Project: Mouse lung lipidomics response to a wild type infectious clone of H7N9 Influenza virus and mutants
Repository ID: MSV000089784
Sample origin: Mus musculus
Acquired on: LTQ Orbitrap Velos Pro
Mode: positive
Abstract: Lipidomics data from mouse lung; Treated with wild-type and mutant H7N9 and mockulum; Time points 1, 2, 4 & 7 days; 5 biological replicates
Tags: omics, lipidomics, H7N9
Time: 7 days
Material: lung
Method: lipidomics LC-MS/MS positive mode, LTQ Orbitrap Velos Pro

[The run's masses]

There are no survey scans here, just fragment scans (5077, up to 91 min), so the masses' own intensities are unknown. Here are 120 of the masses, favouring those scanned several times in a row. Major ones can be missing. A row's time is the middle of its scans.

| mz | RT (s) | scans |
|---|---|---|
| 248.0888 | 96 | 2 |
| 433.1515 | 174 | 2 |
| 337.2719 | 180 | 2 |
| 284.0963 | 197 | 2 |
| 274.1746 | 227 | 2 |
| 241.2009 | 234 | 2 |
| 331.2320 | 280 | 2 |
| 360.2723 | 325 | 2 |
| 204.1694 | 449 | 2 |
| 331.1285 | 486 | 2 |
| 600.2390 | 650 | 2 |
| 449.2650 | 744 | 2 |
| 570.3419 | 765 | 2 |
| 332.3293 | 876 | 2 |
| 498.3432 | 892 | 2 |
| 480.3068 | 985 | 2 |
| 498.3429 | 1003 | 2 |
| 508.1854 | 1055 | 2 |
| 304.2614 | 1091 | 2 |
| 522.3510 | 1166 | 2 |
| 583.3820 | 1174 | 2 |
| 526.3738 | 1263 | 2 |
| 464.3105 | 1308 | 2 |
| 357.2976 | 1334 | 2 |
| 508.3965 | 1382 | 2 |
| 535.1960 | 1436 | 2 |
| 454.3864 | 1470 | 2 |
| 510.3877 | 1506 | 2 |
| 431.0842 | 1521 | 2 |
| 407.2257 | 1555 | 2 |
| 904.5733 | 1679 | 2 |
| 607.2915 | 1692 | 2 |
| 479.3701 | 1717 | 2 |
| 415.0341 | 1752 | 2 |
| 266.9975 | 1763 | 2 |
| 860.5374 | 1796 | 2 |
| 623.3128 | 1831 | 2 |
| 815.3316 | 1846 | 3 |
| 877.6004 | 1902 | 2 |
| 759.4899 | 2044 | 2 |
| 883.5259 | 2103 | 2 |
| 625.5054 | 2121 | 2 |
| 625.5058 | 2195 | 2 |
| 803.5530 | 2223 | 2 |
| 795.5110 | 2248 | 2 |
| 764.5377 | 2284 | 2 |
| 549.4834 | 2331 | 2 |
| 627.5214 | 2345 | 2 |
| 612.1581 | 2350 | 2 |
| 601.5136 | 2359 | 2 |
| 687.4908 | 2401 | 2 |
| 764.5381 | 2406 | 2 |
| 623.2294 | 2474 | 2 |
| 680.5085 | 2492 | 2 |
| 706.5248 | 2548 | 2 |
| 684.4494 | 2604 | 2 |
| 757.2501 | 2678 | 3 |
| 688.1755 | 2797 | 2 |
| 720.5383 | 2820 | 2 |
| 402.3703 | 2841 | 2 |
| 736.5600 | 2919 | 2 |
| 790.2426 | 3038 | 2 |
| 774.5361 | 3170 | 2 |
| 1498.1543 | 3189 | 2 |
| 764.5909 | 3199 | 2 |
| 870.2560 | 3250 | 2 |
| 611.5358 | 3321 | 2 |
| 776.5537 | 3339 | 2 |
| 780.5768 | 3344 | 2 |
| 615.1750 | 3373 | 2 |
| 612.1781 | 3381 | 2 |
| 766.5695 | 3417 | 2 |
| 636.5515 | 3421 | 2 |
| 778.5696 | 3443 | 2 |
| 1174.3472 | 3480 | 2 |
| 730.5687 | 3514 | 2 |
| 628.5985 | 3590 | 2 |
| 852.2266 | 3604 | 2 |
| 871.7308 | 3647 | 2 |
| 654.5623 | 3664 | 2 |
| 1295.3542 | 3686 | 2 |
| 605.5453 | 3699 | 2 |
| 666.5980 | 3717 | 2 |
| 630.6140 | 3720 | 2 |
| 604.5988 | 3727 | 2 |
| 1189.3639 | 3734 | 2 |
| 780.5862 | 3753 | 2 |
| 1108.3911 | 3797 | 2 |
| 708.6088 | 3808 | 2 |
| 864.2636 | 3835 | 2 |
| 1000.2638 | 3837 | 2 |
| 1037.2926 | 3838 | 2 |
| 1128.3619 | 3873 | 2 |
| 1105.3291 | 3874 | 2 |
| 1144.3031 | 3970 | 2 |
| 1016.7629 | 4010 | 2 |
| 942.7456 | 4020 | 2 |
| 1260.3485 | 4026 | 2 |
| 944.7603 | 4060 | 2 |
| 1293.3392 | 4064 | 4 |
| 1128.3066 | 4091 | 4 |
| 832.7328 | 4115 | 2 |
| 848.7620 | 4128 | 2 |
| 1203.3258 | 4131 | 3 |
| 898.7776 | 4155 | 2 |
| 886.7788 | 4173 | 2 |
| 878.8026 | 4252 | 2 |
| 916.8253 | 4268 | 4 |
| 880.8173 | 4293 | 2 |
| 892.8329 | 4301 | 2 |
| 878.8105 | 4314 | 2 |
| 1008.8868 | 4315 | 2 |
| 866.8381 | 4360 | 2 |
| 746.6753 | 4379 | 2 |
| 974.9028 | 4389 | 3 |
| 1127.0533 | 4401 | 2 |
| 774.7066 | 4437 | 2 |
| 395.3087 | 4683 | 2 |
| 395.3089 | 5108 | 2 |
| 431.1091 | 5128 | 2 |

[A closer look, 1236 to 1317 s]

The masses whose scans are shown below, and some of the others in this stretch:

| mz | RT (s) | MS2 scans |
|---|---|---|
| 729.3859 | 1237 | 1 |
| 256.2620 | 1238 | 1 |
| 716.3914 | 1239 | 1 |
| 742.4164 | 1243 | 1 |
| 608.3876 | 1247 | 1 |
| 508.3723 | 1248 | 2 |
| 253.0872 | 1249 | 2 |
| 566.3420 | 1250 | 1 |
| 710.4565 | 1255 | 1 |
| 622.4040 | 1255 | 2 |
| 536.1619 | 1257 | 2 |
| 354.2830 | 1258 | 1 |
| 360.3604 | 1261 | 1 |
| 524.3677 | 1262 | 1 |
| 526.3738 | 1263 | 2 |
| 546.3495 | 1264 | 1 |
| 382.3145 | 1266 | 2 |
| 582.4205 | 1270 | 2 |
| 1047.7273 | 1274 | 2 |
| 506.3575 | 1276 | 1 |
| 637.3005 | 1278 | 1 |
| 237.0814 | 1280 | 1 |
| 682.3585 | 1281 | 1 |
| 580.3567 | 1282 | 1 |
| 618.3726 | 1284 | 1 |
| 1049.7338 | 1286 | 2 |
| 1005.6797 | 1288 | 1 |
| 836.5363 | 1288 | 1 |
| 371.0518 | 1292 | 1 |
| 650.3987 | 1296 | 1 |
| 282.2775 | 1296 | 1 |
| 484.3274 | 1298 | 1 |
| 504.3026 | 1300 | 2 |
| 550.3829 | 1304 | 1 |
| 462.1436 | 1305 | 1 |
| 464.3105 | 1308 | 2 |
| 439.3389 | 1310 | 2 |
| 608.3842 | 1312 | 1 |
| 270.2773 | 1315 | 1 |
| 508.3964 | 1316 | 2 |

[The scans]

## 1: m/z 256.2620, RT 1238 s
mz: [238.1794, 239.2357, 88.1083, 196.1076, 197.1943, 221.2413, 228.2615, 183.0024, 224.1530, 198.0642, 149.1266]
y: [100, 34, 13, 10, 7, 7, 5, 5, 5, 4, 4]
Losses from the precursor: NH3 to 239.2357. Tentative composition C16H34NO+. Some main peaks are unassigned, so the spectrum may be mixed.

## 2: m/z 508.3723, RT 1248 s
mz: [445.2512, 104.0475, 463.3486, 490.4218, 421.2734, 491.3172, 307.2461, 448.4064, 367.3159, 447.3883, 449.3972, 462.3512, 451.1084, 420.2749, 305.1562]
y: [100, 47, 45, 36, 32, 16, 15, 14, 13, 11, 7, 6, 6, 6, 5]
Tentative composition C26H55NO6P+.

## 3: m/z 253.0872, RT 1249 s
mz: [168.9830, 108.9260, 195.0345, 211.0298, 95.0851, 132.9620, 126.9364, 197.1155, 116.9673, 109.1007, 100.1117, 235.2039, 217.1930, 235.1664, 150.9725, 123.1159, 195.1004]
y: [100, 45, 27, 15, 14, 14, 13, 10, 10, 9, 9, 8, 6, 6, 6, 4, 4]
Small ions: 109.1007 C8H13+, 95.0851 C7H11+.

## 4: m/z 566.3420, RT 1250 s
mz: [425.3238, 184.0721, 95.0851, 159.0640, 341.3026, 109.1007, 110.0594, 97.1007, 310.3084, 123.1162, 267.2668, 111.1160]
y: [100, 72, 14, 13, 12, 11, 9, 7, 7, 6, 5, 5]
Assigned ions: 425.3238 C25H45O5+, 184.0721 C5H15NO4P+. Composition C27H53NO9P+; not identified further. Likely class: Glycerophospholipids.

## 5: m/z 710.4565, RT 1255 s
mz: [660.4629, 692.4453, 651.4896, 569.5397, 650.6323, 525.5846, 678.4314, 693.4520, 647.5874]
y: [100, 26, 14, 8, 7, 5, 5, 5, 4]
Losses from the precursor: H2O to 692.4453. Candidate ion formulas, none certain: C35H69NO11P+ 0.65. If right, neutral C35H68NO11P, [M+H]+. If C35H69NO11P+: fragments: 692.4453 C35H67NO10P+, 678.4314 C34H65NO10P+.

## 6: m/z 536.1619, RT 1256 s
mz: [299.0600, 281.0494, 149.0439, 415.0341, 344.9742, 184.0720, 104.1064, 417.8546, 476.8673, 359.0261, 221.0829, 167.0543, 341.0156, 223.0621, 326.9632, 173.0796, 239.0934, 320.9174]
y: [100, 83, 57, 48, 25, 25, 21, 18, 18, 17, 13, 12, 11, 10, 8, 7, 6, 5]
Small ions: 149.0439 C5H9O5+, 104.1064 C5H14NO+. Possible markers: 104.1064 (choline).

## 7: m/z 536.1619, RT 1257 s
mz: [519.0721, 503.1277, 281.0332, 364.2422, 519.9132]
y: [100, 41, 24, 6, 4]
Likely siloxane background ion. A better scan would help confirm this.

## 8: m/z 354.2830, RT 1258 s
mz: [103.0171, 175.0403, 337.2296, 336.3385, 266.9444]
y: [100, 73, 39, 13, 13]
Likely siloxane background ion. A better scan would help confirm this.

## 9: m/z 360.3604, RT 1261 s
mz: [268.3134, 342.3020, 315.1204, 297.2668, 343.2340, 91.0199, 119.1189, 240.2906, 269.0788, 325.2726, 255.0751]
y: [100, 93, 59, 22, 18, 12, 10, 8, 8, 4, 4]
Tentative composition C25H46N+. A better scan would help confirm this.

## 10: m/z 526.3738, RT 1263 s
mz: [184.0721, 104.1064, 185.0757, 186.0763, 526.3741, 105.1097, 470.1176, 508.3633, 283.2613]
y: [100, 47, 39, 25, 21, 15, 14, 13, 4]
Losses from the precursor: H2O to 508.3633. Composition C26H55NO7P+; not identified further. Likely class: Glycerophospholipids. The selected precursor is its M+2 isotope peak.

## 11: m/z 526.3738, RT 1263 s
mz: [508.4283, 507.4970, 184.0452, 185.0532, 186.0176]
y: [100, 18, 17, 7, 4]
Tentative composition C26H55NO7P+. The selected precursor is its M+2 isotope peak.

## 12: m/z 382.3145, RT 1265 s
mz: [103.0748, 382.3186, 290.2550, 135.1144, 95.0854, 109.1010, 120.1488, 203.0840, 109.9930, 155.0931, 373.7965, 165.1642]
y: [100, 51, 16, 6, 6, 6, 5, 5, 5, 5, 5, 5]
Small ions: 109.1010 C8H13+, 103.0748 C5H11O2+, 95.0854 C7H11+.

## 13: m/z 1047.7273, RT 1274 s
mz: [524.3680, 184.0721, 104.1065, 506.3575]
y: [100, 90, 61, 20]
Fragment formulas: 184.0721 C5H15NO4P+, 104.1065 C5H14NO+. Composition C52H109N2O14P2+; not identified further. Likely class: Glycerophospholipids.

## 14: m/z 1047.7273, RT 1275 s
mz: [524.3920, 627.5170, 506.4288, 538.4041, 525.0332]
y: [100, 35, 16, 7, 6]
Composition C52H109N2O14P2+; not identified further. A better scan would help confirm this. Some main peaks are unassigned, so the spectrum may be mixed.

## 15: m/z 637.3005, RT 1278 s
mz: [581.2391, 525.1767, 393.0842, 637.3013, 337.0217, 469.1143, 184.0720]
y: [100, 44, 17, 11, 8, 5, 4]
Losses from the precursor: C4H8 to 581.2391. Tentatively CC(C)(C)c1ccc(OP2(=O)OCC3(CO2)COP(=O)(Oc2ccc(C(C)(C)C)cc2C(C)(C)C)OC3)c(C(C)(C)C)c1 (C33H50O8P2, [M+H]+). A better scan would help confirm this.
Candidates for C33H50O8P2 [M+H]+, with the chance of each:
  CC(C)(C)c1ccc(OP2(=O)OCC3(CO2)COP(=O)(Oc2ccc(C(C)(C)C)cc2C(C)(C)C)OC3)c(C(C)(C)C)c1 0.60
  none of these 0.40

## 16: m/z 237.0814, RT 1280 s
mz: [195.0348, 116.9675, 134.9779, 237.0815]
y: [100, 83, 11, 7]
Likely inorganic or metal-containing ion.

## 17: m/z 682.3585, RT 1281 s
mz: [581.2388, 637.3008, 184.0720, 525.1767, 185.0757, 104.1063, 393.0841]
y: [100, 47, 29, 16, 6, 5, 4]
Losses from the precursor: C2H7N to 637.3008. Small ions: 104.1063 C5H14NO+.

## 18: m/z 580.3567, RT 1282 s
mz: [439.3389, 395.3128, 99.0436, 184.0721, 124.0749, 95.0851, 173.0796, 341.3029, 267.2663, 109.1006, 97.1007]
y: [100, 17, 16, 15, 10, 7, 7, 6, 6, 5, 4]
Assigned product ions: 439.3389 C26H47O5+, 395.3128 C24H43O4+, 184.0721 C5H15NO4P+, 99.0436 C5H7O2+. Composition C28H55NO9P+; not identified further. Likely class: Glycerophospholipids.

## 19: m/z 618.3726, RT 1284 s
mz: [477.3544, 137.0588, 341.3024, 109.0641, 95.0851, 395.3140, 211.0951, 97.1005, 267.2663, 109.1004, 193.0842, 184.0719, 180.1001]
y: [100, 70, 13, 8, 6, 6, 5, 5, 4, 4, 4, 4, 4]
Peaks explained: 477.3544 C29H49O5+, 341.3024 C21H41O3+, 137.0588 C8H9O2+. Composition C31H57NO9P+; not identified further. Likely class: Glycerophospholipids.

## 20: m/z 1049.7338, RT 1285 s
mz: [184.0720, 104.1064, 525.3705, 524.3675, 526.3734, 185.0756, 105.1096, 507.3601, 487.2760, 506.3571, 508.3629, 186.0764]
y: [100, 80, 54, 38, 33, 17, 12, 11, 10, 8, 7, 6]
Tentative composition C52H109N2O14P2+. The selected precursor is its M+2 isotope peak.

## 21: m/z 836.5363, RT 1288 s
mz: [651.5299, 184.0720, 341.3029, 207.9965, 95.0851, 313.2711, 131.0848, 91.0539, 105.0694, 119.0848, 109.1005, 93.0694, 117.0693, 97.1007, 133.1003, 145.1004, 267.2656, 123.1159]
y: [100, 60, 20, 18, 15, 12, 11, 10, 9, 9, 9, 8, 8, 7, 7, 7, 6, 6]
Peaks explained: 341.3029 C21H41O3+, 313.2711 C19H37O3+, 131.0848 C10H11+, 95.0851 C7H11+. [M+H]+ of PS 40:6, C46H78NO10P (rule-based lipid annotation).

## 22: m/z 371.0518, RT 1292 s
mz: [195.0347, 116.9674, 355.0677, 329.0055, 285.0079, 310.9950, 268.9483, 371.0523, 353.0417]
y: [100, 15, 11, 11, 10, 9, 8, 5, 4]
Likely metal adduct ion. A better scan would help confirm this.

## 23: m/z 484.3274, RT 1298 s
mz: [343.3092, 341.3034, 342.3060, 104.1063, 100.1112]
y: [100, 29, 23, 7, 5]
Losses from the precursor: C2H8NO4P to 343.3092. Small ions: 104.1063 C5H14NO+, 100.1112 C6H14N+.

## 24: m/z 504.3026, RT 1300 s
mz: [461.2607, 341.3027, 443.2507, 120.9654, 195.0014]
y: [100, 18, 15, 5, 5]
Assigned product ions: 461.2607 C21H43NaO7P+, 443.2507 C21H41NaO6P+, 341.3027 C21H41O3+, 195.0014 C3H9NaO6P+. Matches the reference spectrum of LPE 18:0: C23H48NO7P, ion [M+Na]+.

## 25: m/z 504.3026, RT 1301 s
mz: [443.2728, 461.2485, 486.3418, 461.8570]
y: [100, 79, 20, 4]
Probably LPE 18:0, C23H48NO7P, as [M+Na]+. A better scan would help confirm this.

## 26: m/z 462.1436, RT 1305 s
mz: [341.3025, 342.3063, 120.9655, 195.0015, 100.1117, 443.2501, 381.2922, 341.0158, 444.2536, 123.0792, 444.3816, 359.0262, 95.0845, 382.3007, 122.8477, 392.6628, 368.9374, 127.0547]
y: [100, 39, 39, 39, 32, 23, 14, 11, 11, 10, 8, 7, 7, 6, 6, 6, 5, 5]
Small ions: 100.1117 C6H14N+, 95.0845 C7H11+.

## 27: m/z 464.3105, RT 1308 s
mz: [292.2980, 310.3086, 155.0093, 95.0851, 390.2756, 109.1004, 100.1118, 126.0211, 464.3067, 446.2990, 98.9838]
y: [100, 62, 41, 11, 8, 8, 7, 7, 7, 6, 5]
Peaks explained: 310.3086 C20H40NO+, 292.2980 C20H38N+, 155.0093 C3H8O5P+. Lipid LPE O-18:2 (C23H46NO6P, [M+H]+); chains and positions are not fixed.

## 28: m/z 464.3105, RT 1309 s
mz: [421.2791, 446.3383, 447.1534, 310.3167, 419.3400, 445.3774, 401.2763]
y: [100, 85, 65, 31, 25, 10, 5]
Composition C23H47NO6P+; not identified further. A better scan would help confirm this. Some main peaks are unassigned, so the spectrum may be mixed.

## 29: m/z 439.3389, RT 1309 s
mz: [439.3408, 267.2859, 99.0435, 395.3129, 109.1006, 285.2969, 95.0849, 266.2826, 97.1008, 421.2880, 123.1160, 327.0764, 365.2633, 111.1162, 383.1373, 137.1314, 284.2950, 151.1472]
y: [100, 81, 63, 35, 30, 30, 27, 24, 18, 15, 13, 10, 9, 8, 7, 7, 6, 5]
Small ions: 123.1160 C9H15+, 109.1006 C8H13+, 99.0435 C5H7O2+, 97.1008 C7H13+, 95.0849 C7H11+.

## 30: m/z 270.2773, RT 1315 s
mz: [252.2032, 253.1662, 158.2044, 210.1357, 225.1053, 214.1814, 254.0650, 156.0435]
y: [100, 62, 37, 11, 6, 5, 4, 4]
Tentative composition C17H36NO+. Some main peaks are unassigned, so the spectrum may be mixed.

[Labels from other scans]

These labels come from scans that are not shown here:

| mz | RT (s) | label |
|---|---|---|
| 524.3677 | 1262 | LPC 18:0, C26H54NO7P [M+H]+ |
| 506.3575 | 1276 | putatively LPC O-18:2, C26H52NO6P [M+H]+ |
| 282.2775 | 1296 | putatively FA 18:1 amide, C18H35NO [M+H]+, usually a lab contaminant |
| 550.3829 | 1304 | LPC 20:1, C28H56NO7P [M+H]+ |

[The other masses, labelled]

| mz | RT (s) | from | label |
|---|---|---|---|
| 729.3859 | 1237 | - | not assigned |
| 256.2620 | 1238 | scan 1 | tentatively C16H34NO+ (the spectrum may be mixed) |
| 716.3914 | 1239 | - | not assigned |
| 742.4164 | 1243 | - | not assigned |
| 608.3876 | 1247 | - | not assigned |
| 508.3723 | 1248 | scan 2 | tentatively C26H55NO6P+ |
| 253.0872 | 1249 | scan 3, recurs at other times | not assigned (perhaps background, or a peak's tail) |
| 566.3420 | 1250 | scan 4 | C27H53NO9P+ |
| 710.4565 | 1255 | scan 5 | not assigned |
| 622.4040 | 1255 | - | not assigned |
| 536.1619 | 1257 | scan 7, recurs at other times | probably a siloxane background ion (perhaps background, or a peak's tail) |
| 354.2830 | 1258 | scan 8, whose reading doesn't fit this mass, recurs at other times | not assigned (perhaps background, or a peak's tail) |
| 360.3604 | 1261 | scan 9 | tentatively C25H46N+ |
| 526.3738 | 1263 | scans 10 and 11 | perhaps an isotope peak of C26H55NO7P+ |
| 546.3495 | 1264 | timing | probably [M+Na]+ of the molecule that gives 524.3677 (LPC 18:0) |
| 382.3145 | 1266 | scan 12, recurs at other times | not assigned (perhaps background, or a peak's tail) |
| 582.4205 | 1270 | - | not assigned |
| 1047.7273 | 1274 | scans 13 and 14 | C52H109N2O14P2+ |
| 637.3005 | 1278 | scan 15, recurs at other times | tentatively CC(C)(C)c1ccc(OP2(=O)OCC3(CO2)COP(=O)(Oc2ccc(C(C)(C)C)cc2C(C)(C)C)OC3)c(C(C)(C)C)c1, C33H50O8P2 [M+H]+, usually a lab contaminant (perhaps background, or a peak's tail) |
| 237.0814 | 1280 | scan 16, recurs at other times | probably an inorganic or metal-containing ion (perhaps background, or a peak's tail) |
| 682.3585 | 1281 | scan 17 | not assigned |
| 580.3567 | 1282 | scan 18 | C28H55NO9P+ |
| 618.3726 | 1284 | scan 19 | C31H57NO9P+ |
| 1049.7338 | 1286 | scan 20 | perhaps an isotope peak of C52H109N2O14P2+ |
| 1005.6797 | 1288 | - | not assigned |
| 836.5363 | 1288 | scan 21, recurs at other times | PS 40:6, C46H78NO10P [M+H]+ (perhaps background, or a peak's tail) |
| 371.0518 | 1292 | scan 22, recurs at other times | probably a metal adduct ion (perhaps background, or a peak's tail) |
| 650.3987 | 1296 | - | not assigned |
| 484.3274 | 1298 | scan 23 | not assigned |
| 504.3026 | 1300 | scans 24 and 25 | putatively LPE 18:0, C23H48NO7P [M+Na]+ |
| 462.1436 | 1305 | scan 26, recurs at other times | not assigned (perhaps background, or a peak's tail) |
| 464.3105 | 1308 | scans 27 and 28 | LPE O-18:2, C23H46NO6P [M+H]+ |
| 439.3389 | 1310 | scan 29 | not assigned |
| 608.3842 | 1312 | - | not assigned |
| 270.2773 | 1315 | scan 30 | tentatively C17H36NO+ (the spectrum may be mixed) |
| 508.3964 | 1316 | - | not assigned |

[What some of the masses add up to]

- At 1262 s, 2 masses probably come from one molecule, LPC 18:0 (C26H54NO7P): 524.3677 [M+H]+ and 546.3495 [M+Na]+.